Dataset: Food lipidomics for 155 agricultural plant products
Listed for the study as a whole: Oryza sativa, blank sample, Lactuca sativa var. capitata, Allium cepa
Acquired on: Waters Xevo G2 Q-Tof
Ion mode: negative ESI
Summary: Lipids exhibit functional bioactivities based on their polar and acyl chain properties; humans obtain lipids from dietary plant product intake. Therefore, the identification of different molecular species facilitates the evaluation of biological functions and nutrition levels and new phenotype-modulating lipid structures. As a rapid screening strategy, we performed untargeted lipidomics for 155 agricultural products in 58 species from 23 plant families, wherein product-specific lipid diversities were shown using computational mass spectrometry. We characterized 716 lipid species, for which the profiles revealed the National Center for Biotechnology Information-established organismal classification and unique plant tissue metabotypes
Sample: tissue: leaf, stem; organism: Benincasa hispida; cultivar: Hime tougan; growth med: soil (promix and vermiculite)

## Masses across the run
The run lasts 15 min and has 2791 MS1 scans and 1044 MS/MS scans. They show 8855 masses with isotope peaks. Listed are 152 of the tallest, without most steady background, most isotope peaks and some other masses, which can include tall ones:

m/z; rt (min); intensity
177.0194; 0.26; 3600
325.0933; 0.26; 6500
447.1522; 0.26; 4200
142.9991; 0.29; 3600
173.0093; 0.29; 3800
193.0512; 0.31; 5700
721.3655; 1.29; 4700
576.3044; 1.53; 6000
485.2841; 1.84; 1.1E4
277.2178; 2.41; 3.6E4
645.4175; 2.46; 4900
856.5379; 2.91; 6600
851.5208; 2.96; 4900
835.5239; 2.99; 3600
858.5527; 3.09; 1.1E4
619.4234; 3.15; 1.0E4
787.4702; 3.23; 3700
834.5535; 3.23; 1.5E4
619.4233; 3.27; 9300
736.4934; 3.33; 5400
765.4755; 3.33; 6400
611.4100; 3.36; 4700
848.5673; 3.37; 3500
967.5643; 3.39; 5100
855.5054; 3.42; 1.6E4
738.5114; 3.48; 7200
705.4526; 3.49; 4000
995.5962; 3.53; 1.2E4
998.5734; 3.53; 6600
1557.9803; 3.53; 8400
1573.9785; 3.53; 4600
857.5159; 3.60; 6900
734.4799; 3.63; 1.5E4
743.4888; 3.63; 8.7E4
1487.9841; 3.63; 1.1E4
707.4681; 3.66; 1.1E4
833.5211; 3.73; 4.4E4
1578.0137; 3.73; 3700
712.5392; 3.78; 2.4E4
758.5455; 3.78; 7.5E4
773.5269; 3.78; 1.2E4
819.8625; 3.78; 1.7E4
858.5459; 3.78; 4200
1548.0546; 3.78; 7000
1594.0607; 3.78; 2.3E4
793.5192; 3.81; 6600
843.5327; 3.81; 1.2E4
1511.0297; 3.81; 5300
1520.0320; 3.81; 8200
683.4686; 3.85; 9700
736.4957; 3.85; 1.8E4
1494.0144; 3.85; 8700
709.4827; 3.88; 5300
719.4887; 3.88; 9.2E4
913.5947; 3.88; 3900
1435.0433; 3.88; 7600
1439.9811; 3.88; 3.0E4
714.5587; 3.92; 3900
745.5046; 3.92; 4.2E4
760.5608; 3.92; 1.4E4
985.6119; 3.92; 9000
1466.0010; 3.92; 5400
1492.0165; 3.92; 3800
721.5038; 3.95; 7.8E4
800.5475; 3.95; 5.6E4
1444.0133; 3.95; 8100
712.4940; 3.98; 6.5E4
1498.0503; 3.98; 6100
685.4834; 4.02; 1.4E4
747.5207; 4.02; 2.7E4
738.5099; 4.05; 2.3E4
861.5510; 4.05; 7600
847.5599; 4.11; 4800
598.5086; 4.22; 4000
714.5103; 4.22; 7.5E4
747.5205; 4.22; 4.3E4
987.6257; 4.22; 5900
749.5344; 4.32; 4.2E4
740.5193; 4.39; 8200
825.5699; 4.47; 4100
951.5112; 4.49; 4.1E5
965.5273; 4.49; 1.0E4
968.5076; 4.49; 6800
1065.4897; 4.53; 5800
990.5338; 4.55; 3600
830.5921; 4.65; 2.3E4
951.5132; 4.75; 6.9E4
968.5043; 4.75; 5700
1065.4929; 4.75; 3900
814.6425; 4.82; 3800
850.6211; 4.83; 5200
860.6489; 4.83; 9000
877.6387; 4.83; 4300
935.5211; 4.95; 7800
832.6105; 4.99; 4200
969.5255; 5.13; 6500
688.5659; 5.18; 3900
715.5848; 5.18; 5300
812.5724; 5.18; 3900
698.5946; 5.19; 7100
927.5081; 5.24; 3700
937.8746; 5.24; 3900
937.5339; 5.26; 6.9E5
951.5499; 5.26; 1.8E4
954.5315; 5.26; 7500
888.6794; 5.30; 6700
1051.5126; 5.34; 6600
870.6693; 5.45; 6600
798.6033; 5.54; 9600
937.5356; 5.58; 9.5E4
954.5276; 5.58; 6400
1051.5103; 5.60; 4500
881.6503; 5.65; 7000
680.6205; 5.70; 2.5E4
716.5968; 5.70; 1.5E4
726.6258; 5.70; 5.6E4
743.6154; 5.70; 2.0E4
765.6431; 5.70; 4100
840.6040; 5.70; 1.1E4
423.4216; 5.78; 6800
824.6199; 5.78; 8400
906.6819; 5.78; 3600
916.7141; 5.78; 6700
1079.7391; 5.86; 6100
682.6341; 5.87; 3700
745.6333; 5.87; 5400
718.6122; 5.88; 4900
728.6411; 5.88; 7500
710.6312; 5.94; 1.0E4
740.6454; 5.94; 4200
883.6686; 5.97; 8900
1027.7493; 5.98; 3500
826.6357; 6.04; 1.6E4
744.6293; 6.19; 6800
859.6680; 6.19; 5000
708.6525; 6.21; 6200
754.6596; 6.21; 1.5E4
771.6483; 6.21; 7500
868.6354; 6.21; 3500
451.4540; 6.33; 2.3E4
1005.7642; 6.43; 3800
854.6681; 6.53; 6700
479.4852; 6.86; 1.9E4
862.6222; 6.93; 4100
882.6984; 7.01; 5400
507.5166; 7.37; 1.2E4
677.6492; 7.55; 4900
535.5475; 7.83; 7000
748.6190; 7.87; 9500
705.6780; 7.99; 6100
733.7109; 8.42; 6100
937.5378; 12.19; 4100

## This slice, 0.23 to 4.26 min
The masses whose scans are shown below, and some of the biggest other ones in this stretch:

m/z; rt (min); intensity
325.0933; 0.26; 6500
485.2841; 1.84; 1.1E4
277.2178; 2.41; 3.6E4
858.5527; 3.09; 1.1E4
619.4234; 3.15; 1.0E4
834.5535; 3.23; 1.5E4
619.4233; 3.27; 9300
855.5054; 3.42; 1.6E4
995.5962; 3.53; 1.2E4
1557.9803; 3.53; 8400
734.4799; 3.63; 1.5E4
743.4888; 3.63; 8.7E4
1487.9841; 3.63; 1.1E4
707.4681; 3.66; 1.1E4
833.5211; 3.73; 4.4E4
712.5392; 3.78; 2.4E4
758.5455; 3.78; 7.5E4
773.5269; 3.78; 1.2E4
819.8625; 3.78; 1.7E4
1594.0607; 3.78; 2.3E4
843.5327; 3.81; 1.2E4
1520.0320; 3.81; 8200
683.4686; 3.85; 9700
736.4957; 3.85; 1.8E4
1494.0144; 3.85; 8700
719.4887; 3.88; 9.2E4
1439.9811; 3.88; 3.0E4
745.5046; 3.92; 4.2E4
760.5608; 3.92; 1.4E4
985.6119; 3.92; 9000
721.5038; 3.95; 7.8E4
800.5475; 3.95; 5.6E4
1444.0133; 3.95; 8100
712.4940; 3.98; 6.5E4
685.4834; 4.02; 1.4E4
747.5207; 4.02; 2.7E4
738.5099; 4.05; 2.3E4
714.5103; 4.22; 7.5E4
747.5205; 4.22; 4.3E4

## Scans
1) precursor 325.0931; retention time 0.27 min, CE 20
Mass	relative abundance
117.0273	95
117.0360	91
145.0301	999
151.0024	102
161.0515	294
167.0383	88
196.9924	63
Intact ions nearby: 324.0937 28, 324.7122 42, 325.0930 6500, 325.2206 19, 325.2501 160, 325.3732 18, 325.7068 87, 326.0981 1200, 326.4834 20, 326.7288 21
Tentative composition C15H17O8-. Estimated probability 0.72.
Candidates for C15H18O8 [M-H]-, with the chance of each: O=C(C=Cc1ccc(O)cc1)OC1C(O)OC(CO)C(O)C1O, p=16% | O=C(C=Cc1ccc(O)cc1)OC1C(O)C(O)C(O)C(O)C1O, p=5% | O=C(C=Cc1ccc(O)cc1)OCC1OC(O)C(O)C(O)C1O, p=4% | 3-O-(cis-4-coumaroyl)-glucopyranose, O=C(C=Cc1ccc(O)cc1)OC1C(O)C(O)OC(CO)C1O, p=4% | none of these, p=71%
Peak formulas, by exact mass: 117.0360 C8H5O- | 145.0301 C9H5O2-

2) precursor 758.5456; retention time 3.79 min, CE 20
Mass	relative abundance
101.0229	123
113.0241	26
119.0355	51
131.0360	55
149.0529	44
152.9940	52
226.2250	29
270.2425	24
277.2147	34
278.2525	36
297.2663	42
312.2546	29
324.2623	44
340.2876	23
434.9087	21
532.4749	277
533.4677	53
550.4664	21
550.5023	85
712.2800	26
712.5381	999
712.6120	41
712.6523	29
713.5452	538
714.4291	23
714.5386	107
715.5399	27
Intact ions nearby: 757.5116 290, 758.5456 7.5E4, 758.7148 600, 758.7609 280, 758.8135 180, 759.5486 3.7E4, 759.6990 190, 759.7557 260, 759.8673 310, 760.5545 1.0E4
C40H75NO9, [M+HCOO]-: HexCer 34:2;O3 or an isomer (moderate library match). Only the total of carbons and double bonds is known.
Peak formulas, by exact mass: 113.0241 C5H5O3- | 119.0355 C4H7O4- | 270.2425 C16H32NO2- | 340.2876 C20H38NO3- | 532.4749 C34H62NO3- | 712.5381 C40H74NO9- (CH2O2 lost)

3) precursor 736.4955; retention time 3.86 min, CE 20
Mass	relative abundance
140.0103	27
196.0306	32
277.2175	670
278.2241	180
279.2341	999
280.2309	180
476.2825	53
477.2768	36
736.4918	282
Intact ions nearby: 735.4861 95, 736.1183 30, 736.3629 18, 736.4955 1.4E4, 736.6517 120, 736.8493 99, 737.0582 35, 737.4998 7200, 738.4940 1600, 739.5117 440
Likely formula C41H72NO8P ([M-H]-, ion C41H71NO8P-). Estimated probability 0.98. Likely class: Glycerophospholipids.
Peak formulas, by exact mass: 277.2175 C18H29O2- | 279.2341 C18H31O2- | 280.2309 C17H30NO2- | 476.2825 C23H43NO7P- | 736.4918 precursor

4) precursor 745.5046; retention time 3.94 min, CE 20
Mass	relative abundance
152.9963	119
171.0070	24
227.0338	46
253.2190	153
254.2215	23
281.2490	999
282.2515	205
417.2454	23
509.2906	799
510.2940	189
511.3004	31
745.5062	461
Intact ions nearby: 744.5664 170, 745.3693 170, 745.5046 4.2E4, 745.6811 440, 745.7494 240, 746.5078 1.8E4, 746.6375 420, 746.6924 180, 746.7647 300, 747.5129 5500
[M-H]- of PG 16:1_18:1, C40H75O10P (rule-based lipid annotation). Double-bond positions are not determined.
Peak formulas, by exact mass: 152.9963 C3H6O5P- | 253.2190 C16H29O2- | 281.2490 C18H33O2- | 509.2906 C24H46O9P- | 745.5062 precursor

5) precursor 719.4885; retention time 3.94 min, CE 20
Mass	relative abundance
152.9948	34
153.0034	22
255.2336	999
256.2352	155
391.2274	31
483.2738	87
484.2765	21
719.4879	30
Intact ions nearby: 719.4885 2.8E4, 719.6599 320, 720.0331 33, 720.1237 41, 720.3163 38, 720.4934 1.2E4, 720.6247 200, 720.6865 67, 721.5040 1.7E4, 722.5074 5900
Tentative composition C38H72O10P-.
Peak formulas, by exact mass: 255.2336 C16H31O2- | 483.2738 C22H44O9P- | 719.4879 precursor

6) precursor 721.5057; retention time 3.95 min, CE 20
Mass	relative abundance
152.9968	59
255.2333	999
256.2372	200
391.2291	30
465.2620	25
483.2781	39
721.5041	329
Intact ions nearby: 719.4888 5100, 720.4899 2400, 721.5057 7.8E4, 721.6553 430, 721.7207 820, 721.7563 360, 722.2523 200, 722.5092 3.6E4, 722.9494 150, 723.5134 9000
PG 16:0_16:0, C38H75O10P, [M-H]-; phosphatidylglycerol (or its isomer BMP) by its class-specific fragments. Branching and the place of the chain on the backbone are not determined.
Peak formulas, by exact mass: 152.9968 C3H6O5P- | 255.2333 C16H31O2- | 721.5041 precursor

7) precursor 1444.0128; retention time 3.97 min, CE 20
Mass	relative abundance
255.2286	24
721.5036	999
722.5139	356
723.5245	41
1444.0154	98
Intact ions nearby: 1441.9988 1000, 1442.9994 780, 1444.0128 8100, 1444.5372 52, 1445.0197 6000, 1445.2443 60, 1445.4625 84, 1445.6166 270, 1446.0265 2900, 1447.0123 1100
Elutes with scan 6, and together they fit one molecule, C38H75O10P, as [M-H]- there and [2M-H]- here. So this ion is probably C76H149O20P2-.

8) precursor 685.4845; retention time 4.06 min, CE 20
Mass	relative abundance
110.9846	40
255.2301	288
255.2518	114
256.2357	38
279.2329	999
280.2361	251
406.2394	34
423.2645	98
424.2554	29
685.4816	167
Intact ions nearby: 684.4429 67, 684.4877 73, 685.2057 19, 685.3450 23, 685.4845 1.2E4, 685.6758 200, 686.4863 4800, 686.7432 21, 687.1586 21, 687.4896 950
Likely formula C38H71O8P ([M-H]-, ion C38H70O8P-). Estimated probability 0.92. Likely class: Glycerophospholipids. A better scan would help confirm this.
Peak formulas, by exact mass: 110.9846 CH4O4P- | 279.2329 C18H31O2- | 423.2645 C24H40O4P- | 685.4816 precursor

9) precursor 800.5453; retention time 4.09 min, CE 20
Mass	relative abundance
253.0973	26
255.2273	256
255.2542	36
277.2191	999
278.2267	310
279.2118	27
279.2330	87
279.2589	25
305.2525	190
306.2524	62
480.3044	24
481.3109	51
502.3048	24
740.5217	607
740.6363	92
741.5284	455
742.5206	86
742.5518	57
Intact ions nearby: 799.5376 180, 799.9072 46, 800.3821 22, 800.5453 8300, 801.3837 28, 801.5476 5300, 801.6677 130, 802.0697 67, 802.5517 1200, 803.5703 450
Likely formula C42H78NO8P ([M+HCOO]-, ion C43H79NO10P-). Estimated probability 0.97.
Peak formulas, by exact mass: 277.2191 C18H29O2- | 481.3109 C27H46O5P- | 740.5217 C41H75NO8P- (C2H4O2 lost)

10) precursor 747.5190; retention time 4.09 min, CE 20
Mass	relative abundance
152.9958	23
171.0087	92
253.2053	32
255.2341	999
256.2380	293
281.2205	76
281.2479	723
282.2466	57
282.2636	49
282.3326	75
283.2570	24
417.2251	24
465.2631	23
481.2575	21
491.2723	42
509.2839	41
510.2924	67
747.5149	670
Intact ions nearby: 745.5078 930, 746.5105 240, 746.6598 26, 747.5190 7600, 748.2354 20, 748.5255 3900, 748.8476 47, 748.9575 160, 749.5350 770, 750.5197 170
phosphatidylglycerol (or its isomer BMP); PG 16:0_18:1; C40H77O10P; [M-H]-. Double-bond positions are not determined.
Peak formulas, by exact mass: 255.2341 C16H31O2- | 281.2479 C18H33O2- | 747.5149 precursor

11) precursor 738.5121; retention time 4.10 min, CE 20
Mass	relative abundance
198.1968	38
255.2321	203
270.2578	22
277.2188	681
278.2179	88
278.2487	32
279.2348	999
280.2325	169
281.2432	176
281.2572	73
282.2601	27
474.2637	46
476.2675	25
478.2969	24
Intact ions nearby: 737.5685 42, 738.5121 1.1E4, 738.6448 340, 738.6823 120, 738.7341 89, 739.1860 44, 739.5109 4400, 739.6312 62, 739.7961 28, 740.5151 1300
Level 3: C41H74NO8P | [M-H]- | PE 18:2_18:2 or isomer. Double-bond positions are not determined.
Peak formulas, by exact mass: 277.2188 C18H29O2- | 279.2348 C18H31O2- | 478.2969 C23H45NO7P-

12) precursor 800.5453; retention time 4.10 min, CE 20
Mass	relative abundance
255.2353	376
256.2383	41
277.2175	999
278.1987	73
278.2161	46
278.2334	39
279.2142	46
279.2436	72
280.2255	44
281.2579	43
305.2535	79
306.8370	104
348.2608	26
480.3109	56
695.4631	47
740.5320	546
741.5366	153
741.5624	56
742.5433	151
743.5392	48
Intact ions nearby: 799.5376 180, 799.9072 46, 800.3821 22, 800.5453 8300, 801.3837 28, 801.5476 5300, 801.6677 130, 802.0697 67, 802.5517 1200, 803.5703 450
Lipid: PC 16:0_18:3 (C42H78NO8P, [M+HCOO]-).
Peak formulas, by exact mass: 255.2353 C16H31O2- | 277.2175 C18H29O2- | 278.1987 C13H28NO5- | 279.2142 C21H27- | 480.3109 C23H47NO7P-

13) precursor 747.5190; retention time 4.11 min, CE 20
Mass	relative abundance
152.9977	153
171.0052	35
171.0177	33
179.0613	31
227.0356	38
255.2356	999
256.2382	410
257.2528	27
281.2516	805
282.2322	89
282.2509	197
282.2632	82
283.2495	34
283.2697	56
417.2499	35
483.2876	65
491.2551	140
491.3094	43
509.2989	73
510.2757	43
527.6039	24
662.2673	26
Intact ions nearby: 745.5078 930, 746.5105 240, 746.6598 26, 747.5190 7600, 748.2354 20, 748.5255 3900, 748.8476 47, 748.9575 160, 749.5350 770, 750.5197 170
phosphatidylglycerol (or its isomer BMP); PG 16:0_18:1; C40H77O10P; [M-H]-.

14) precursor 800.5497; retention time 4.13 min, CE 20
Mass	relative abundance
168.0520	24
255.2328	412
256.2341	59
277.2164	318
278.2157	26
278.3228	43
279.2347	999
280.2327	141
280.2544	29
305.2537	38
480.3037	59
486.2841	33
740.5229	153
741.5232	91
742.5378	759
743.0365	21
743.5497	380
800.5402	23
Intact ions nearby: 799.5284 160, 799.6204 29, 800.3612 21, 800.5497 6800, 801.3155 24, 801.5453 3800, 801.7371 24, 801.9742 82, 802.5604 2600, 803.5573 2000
Lipid: PC 16:0_18:3 (C42H78NO8P, [M+HCOO]-). Double-bond positions are not determined.
Peak formulas, by exact mass: 255.2328 C16H31O2- | 277.2164 C18H29O2- | 279.2347 C18H31O2- | 740.5229 C41H75NO8P- (C2H4O2 lost) | 742.5378 C41H77NO8P- (C2H2O2 lost) | 800.5402 precursor

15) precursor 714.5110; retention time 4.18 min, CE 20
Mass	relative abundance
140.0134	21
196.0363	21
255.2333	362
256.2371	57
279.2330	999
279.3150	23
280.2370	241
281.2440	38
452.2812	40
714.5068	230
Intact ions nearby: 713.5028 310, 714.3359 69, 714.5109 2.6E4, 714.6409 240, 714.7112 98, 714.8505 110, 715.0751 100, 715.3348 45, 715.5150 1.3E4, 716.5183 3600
phosphatidylethanolamine; PE 16:0_18:2; C39H74NO8P; [M-H]-.
Peak formulas, by exact mass: 255.2333 C16H31O2- | 279.2330 C18H31O2- | 714.5068 precursor

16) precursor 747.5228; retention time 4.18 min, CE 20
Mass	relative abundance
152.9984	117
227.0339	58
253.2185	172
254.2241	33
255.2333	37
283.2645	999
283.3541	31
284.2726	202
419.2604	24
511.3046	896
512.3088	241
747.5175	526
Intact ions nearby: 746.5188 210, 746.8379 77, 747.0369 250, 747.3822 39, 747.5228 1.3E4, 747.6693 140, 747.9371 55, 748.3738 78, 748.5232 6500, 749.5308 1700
Likely formula C40H77O10P ([M-H]-, ion C40H76O10P-). Estimated probability 1.00. Likely class: Glycerophospholipids.
Peak formulas, by exact mass: 253.2185 C16H29O2- | 283.2645 C18H35O2- | 511.3046 C24H48O9P- | 747.5175 precursor

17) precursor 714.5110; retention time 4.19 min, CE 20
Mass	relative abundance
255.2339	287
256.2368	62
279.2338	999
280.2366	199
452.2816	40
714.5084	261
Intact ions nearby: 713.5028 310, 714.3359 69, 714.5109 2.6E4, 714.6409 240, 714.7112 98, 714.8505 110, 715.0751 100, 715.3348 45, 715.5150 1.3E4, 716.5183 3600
Lipid: PE 16:0_18:2 (C39H74NO8P, [M-H]-). Chain lengths come from the fragments; sn-positions and double-bond positions are open.
Peak formulas, by exact mass: 255.2339 C16H31O2- | 279.2338 C18H31O2- | 714.5084 precursor

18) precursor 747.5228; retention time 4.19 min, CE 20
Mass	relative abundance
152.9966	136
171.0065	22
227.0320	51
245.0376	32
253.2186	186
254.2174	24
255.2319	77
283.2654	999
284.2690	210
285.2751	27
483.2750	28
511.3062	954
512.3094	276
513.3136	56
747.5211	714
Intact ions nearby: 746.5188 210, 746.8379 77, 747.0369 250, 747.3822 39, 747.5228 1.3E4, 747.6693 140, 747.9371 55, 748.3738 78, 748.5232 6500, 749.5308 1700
Lipid: PG 16:1_18:0 (C40H77O10P, [M-H]-).
Peak formulas, by exact mass: 152.9966 C3H6O5P- | 227.0320 C6H12O7P- | 253.2186 C16H29O2- | 255.2319 C16H31O2- | 283.2654 C18H35O2- | 511.3062 C24H48O9P- | 747.5211 precursor

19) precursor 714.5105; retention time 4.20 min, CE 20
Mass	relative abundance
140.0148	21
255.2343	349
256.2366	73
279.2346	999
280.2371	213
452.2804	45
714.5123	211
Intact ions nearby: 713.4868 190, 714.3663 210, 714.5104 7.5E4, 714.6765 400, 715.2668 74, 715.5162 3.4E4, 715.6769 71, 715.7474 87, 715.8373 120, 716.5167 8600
Likely formula C39H74NO8P ([M-H]-, ion C39H73NO8P-). Estimated probability 1.00. Likely class: Glycerophospholipids.
Peak formulas, by exact mass: 255.2343 C16H31O2- | 279.2346 C18H31O2- | 452.2804 C21H43NO7P- | 714.5123 precursor

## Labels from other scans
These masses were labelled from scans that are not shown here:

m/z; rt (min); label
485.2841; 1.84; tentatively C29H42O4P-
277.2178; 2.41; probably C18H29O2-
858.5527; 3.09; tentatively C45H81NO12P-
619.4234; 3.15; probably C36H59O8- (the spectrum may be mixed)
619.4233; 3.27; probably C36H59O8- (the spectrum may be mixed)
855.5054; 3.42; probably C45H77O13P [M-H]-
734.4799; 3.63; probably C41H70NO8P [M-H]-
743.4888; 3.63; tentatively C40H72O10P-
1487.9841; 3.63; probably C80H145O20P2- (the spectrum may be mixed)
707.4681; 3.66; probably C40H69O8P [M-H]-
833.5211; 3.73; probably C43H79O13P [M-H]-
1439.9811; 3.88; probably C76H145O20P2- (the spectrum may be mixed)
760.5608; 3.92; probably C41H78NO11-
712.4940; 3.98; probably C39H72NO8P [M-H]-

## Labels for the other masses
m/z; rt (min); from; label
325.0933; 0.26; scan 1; tentatively C15H17O8-
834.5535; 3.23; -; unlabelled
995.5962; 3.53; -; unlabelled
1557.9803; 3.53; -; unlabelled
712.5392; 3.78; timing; probably [M-H]- of the molecule that gives 758.5455 (tentatively HexCer 34:2;O3 or an isomer)
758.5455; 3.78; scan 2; tentatively HexCer 34:2;O3 or an isomer, C40H75NO9 [M+HCOO]-
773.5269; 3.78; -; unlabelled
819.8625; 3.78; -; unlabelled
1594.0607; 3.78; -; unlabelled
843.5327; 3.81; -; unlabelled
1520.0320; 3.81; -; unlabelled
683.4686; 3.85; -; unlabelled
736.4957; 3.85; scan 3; probably C41H72NO8P [M-H]-
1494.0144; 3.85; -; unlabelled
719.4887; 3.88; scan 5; tentatively C38H72O10P-
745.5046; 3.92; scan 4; PG 16:1_18:1 or its isomer BMP, C40H75O10P [M-H]-
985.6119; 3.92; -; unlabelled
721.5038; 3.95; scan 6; PG 16:0_16:0 or its isomer BMP, C38H75O10P [M-H]-
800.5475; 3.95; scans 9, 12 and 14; PC 16:0_18:3, C42H78NO8P [M+HCOO]-
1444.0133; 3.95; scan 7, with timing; probably [2M-H]- of the molecule that gives 721.5038 (PG 16:0_16:0 or its isomer BMP)
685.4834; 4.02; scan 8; probably C38H71O8P [M-H]-
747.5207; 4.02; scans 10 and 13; PG 16:0_18:1 or its isomer BMP, C40H77O10P [M-H]-
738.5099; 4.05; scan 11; tentatively PE 18:2_18:2 or an isomer, C41H74NO8P [M-H]-
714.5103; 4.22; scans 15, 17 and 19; PE 16:0_18:2, C39H74NO8P [M-H]-
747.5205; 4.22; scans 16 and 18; PG 16:1_18:0 or its isomer BMP, C40H77O10P [M-H]-

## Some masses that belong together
- At 3.78 min, 2 masses probably come from one molecule, tentatively HexCer 34:2;O3 or an isomer (C40H75NO9): 758.5455 [M+HCOO]- and 712.5392 [M-H]-.
- At 3.95 min, 2 masses probably come from one molecule, PG 16:0_16:0 or its isomer BMP (C38H75O10P): 721.5038 [M-H]- and 1444.0133 [2M-H]-.